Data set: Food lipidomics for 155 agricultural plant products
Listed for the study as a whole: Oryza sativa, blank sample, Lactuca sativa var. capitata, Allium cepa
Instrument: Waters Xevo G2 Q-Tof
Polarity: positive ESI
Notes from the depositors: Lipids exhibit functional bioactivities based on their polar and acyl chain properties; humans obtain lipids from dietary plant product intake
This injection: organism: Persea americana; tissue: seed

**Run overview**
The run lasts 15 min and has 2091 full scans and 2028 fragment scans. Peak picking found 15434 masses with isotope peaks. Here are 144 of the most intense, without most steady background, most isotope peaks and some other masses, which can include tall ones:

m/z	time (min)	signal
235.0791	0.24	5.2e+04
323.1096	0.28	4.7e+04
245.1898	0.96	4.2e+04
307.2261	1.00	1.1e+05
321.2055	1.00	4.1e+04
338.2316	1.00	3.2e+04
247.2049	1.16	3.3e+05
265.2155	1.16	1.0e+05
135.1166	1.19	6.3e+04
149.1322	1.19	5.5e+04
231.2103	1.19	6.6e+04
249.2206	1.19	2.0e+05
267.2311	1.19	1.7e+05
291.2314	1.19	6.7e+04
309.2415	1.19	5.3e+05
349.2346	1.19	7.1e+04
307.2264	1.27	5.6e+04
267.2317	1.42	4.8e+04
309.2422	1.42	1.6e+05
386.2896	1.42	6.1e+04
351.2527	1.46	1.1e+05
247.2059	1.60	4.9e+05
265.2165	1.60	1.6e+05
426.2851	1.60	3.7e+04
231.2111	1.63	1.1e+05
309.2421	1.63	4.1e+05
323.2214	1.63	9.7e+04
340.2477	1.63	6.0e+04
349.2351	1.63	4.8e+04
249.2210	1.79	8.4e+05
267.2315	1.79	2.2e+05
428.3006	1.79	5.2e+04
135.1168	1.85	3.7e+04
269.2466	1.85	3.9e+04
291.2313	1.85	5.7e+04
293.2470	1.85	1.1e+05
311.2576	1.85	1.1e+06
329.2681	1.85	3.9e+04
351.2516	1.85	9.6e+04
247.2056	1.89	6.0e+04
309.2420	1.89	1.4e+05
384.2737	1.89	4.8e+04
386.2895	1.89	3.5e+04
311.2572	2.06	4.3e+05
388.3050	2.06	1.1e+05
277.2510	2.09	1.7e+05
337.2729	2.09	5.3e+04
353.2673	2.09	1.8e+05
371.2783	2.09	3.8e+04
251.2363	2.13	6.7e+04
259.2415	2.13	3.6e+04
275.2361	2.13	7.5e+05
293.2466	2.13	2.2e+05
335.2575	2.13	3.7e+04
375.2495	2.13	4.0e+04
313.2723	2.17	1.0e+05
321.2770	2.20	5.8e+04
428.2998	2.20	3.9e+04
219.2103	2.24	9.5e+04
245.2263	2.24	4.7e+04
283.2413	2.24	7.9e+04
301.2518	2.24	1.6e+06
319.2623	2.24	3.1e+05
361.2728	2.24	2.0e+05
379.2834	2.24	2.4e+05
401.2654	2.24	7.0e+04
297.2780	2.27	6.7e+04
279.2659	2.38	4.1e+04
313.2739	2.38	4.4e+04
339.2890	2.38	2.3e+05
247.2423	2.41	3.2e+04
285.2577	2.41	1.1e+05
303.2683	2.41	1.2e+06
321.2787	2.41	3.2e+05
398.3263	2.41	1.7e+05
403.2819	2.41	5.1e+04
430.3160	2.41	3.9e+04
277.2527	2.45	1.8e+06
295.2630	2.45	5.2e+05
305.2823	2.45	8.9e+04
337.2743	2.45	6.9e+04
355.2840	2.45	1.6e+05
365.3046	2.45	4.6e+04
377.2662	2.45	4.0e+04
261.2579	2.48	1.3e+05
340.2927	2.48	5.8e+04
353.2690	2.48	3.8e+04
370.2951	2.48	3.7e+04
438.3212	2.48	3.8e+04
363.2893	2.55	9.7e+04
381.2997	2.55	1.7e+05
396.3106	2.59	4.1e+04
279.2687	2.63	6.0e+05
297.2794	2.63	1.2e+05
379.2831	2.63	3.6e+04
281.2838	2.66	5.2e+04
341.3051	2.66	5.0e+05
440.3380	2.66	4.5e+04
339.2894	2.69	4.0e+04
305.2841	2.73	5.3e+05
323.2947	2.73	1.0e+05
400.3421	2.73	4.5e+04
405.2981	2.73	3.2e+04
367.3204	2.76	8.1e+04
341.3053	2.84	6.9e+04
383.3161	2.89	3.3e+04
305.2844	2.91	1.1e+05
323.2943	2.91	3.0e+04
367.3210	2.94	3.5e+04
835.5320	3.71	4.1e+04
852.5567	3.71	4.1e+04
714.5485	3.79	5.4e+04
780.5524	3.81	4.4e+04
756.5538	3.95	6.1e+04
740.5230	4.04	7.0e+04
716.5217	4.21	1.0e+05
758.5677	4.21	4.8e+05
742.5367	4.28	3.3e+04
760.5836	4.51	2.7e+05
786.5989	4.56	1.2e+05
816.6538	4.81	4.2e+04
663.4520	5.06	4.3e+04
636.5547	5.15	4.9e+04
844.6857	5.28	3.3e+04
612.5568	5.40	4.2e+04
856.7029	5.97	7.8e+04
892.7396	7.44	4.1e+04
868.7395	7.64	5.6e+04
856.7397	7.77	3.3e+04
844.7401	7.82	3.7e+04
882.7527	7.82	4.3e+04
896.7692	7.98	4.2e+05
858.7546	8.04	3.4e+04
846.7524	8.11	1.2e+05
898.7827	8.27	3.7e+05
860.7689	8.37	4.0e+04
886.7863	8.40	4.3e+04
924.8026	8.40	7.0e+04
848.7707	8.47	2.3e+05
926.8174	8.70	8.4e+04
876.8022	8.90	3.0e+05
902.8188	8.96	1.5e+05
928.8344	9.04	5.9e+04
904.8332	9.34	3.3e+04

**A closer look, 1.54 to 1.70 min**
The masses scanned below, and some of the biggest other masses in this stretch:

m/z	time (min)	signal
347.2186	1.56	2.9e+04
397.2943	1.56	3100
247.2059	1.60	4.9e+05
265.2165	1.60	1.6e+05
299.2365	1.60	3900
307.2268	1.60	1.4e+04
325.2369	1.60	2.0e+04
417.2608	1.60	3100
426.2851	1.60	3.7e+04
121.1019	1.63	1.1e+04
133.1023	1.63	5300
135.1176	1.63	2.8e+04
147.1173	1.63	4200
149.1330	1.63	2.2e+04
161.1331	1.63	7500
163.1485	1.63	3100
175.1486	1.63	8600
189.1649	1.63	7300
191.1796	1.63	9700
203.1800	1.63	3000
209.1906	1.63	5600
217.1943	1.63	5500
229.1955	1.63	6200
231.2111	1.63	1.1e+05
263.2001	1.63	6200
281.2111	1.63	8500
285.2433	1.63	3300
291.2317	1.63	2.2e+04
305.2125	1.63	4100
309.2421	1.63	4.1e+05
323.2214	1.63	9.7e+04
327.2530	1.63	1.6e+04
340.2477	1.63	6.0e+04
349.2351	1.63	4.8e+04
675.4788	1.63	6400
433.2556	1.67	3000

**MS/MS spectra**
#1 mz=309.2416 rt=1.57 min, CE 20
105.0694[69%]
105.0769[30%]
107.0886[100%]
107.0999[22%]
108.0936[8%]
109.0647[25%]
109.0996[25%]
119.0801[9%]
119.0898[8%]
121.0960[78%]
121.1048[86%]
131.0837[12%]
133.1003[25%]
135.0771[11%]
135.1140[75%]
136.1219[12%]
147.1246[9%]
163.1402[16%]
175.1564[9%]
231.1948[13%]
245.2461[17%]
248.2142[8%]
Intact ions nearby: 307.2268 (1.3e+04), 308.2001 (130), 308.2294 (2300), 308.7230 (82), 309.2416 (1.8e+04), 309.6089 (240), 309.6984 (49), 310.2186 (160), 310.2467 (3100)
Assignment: Composition C19H33O3+; not identified further. A better scan would help confirm this. Much of the strong signal is not assigned to this ion.

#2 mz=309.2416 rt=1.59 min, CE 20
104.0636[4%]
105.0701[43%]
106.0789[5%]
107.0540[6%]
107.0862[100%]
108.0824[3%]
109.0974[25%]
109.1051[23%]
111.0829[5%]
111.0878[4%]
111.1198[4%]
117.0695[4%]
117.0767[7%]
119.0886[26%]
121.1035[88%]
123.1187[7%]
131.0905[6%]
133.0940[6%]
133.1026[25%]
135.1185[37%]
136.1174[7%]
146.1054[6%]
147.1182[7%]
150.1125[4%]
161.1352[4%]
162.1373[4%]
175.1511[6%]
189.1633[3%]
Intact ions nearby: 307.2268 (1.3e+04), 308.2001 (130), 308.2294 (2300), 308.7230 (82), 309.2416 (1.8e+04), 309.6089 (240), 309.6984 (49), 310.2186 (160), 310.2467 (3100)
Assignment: Composition C19H33O3+; not identified further. A better scan would help confirm this. Much of the strong signal is not assigned to this ion.

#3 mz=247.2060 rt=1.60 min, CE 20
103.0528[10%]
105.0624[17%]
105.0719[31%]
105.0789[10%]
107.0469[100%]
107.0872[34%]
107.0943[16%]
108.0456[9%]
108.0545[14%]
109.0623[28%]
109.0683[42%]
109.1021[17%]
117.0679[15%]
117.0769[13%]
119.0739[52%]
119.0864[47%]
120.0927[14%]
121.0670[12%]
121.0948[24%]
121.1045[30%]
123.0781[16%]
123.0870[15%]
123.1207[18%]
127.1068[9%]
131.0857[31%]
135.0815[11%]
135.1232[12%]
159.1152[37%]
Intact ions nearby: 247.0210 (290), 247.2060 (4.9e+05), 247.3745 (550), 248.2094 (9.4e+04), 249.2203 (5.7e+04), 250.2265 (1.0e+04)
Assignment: Tentative composition C17H27O+. Much of the strong signal is not assigned to this ion.

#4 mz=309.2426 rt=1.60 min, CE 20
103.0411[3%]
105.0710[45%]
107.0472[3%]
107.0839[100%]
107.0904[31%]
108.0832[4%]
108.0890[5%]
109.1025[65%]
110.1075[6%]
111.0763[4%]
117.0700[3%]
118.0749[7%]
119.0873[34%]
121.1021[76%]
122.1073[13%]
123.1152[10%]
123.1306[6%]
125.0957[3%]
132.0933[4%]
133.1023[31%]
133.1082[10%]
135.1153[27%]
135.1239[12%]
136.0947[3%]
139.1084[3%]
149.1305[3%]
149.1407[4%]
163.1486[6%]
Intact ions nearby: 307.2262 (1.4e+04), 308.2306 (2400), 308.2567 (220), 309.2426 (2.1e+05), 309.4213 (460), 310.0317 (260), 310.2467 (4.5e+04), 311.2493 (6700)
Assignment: Composition C19H33O3+; not identified further. A better scan would help confirm this. Much of the strong signal is not assigned to this ion.

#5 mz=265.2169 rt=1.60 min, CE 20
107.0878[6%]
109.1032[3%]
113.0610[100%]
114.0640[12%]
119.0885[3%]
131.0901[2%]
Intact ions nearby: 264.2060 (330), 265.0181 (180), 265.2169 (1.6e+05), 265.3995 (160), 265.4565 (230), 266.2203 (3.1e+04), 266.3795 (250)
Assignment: Tentative composition C17H29O2+. A better scan would help confirm this.

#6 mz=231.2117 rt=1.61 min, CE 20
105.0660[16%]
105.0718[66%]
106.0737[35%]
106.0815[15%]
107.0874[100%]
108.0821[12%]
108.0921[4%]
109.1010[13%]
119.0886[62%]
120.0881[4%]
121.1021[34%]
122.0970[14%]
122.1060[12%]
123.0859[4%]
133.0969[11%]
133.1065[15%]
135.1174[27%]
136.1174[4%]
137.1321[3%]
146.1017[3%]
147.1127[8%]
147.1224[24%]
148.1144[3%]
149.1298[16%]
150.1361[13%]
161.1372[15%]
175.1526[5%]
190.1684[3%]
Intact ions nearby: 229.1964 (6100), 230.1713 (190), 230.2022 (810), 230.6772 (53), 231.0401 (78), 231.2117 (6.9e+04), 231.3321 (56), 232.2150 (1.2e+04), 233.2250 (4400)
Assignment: Tentative composition C17H27+. A better scan would help confirm this. Much of the strong signal is not assigned to this ion.

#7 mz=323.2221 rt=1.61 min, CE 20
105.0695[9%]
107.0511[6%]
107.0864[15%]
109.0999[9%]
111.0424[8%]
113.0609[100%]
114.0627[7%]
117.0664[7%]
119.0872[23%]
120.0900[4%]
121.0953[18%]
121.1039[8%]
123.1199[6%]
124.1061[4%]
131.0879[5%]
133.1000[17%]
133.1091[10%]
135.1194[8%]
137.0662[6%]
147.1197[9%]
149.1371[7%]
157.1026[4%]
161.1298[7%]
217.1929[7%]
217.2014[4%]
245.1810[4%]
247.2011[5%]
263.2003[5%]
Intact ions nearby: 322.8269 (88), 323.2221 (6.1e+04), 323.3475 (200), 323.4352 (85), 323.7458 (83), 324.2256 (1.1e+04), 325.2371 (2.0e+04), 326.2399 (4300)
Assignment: Tentative composition C19H31O4+. A better scan would help confirm this.

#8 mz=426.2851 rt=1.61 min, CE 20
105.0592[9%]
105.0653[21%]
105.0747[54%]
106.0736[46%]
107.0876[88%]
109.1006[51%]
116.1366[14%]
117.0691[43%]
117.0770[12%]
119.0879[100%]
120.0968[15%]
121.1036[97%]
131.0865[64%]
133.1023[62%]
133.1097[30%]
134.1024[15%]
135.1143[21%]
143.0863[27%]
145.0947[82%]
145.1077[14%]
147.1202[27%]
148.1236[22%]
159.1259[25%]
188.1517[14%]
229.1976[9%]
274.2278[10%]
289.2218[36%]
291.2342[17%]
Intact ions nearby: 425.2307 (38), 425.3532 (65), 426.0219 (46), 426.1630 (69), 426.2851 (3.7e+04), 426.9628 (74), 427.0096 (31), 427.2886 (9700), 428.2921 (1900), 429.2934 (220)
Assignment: Tentative composition C23H40NO6+.

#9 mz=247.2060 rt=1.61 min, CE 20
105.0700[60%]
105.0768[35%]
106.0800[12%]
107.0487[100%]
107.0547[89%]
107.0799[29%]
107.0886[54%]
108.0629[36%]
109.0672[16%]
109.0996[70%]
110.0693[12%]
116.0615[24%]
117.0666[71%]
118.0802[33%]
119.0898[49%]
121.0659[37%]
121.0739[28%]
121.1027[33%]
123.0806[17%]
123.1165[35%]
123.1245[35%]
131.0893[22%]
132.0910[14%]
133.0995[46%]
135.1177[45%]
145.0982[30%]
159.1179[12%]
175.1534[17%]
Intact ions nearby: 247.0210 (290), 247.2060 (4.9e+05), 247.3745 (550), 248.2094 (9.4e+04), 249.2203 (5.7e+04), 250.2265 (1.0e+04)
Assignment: Tentative composition C17H27O+. Much of the strong signal is not assigned to this ion.

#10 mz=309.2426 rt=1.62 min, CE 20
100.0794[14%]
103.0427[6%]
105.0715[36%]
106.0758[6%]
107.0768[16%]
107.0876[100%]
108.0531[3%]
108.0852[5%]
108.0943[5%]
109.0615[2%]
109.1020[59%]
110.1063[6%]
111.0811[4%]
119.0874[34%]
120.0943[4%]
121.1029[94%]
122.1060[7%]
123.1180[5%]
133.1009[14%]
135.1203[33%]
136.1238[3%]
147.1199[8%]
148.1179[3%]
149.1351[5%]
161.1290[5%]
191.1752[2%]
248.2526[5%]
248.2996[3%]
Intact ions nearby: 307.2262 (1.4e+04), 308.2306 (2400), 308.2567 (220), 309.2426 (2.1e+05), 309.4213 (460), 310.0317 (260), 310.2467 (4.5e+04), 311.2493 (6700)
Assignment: Composition C19H33O3+; not identified further. A better scan would help confirm this. Much of the strong signal is not assigned to this ion.

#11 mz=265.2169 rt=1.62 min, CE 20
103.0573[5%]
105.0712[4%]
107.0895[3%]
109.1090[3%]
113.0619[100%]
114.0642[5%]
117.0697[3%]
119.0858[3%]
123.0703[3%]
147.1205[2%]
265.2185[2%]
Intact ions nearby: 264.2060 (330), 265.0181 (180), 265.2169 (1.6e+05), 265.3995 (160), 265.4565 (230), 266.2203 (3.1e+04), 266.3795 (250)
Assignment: Tentative composition C17H29O2+. A better scan would help confirm this. Much of the strong signal is not assigned to this ion.

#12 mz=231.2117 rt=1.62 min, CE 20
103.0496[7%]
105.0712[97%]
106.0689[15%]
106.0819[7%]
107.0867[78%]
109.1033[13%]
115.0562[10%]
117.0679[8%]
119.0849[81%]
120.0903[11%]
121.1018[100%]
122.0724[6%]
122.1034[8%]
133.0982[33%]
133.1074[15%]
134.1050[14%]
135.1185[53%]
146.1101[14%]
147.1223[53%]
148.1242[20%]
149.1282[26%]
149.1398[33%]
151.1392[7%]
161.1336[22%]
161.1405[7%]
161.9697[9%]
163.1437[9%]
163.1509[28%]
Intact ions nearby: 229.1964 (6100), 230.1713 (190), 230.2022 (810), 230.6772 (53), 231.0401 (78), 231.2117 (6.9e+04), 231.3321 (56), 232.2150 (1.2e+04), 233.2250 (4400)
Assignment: Tentative composition C17H27+. A better scan would help confirm this.

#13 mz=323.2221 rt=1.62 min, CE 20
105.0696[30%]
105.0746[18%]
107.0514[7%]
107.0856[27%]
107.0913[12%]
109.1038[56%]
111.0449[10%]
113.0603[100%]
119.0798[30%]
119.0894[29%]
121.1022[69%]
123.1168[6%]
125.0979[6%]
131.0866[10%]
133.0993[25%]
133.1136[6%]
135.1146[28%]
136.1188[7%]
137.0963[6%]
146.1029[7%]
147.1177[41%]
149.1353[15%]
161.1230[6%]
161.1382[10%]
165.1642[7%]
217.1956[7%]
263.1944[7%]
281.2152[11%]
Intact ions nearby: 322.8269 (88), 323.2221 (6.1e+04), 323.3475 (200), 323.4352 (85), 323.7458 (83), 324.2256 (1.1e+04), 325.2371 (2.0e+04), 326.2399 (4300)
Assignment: Composition C19H31O4+; not identified further. Confidence 0.90.
Annotated peaks: 105.0696: C8H9+; 107.0856: C8H11+; 111.0449: C6H7O2+; 113.0603: C6H9O2+; 123.1168: C9H15+; 131.0866: C10H11+ (loss of C9H20O4); 137.0963: C9H13O+ (loss of C10H18O3); 147.1177: C11H15+ (loss of C8H16O4); 165.1642: C12H21+ (loss of C7H10O4); 217.1956: C16H25+ (loss of C3H6O4)

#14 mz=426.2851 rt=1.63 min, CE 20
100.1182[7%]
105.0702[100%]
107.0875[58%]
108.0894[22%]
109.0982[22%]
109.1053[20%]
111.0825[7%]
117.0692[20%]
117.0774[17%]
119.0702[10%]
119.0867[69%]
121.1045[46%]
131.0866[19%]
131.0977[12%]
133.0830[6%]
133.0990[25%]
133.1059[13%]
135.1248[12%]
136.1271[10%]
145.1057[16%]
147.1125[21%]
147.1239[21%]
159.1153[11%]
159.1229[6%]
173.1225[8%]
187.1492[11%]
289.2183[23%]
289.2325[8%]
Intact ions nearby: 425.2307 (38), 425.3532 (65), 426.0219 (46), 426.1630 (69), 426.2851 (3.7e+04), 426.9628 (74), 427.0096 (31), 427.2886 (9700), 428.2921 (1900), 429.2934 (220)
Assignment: Tentative composition C23H40NO6+.

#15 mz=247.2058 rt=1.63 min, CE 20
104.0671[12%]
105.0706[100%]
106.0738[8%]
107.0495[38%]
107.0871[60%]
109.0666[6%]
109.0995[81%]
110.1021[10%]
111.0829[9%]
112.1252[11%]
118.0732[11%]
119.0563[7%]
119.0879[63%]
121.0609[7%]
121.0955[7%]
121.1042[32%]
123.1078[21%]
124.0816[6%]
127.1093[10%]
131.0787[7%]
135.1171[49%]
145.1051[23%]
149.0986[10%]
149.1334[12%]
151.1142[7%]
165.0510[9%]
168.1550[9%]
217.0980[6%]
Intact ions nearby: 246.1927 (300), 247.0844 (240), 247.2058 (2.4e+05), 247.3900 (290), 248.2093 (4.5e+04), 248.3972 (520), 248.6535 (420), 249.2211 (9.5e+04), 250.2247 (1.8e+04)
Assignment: Composition C17H27O+; not identified further. Much of the strong signal is not assigned to this ion.

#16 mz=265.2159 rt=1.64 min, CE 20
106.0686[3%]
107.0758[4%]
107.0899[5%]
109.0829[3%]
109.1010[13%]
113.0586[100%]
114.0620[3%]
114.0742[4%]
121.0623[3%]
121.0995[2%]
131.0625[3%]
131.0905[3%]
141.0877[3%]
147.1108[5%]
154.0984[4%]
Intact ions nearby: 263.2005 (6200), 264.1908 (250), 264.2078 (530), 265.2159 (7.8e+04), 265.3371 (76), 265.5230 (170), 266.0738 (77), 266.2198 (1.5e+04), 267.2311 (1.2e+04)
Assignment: Tentative composition C17H29O2+. A better scan would help confirm this.

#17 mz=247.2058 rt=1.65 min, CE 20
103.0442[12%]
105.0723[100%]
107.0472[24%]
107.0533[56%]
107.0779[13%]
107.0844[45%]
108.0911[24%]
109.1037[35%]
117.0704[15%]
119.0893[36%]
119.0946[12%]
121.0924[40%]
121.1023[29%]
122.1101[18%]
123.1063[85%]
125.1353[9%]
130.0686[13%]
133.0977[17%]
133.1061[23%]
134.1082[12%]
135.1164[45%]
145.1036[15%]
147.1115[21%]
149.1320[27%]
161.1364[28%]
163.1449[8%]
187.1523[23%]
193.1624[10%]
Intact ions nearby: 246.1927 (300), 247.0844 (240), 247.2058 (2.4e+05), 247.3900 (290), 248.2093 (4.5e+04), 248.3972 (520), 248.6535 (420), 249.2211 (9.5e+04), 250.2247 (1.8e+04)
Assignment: Tentative composition C17H27O+. Much of the strong signal is not assigned to this ion.

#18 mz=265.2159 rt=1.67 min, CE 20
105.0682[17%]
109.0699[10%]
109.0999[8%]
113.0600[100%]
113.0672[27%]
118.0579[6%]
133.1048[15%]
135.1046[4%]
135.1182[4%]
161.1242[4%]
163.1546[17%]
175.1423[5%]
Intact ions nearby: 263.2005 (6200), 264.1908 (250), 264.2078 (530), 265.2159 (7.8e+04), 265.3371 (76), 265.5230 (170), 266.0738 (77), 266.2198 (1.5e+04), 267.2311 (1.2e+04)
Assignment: Tentative composition C17H29O2+. Confidence 0.70.
Annotated peaks: 113.0600: C6H9O2+ (loss of C11H20)
Candidates for C17H28O2 [M+H]+, with the chance of each: 3,7,11-Trimethyl-2,6,10-dodecatrienyl acetate, CC(=O)OCC=C(C)CCC=C(C)CCC=C(C)C (0.32); ethyl (2E,4E)-3,7,11-trimethyldodeca-2,4,10-trienoate, CCOC(=O)C=C(C)C=CCC(C)CCC=C(C)C (0.09); CCCC(C)C=C(C)C1OC(CC)=C(C)C(=O)C1C (0.06); not listed (0.53)

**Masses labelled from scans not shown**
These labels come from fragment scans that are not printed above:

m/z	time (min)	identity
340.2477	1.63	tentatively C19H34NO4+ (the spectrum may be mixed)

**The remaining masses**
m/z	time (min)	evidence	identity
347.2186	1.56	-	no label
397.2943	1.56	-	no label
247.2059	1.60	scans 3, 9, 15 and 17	tentatively C17H27O+ (the spectrum may be mixed), in a PEG-type series, so probably a contaminant
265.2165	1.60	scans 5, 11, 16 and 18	tentatively C17H29O2+
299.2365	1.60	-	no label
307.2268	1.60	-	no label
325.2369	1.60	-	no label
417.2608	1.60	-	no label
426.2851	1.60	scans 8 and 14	tentatively C23H40NO6+
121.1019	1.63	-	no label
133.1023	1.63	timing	probably an in-source fragment of the molecule that gives 426.2851 (tentatively C23H40NO6+)
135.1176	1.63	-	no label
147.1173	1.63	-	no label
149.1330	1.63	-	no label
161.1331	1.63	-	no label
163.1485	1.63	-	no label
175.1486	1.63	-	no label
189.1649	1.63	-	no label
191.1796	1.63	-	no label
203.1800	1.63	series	likely a PEG-type polymer or detergent, one of a series 44.026 Da apart in neutral mass
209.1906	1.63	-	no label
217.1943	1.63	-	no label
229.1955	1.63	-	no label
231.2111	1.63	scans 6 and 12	tentatively C17H27+ (the spectrum may be mixed)
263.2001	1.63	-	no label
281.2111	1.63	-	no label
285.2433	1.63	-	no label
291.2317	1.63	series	likely a PEG-type polymer or detergent, one of a series 44.026 Da apart in neutral mass
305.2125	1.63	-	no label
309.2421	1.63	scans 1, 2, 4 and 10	probably C19H33O3+ (the spectrum may be mixed)
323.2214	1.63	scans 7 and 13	tentatively C19H31O4+
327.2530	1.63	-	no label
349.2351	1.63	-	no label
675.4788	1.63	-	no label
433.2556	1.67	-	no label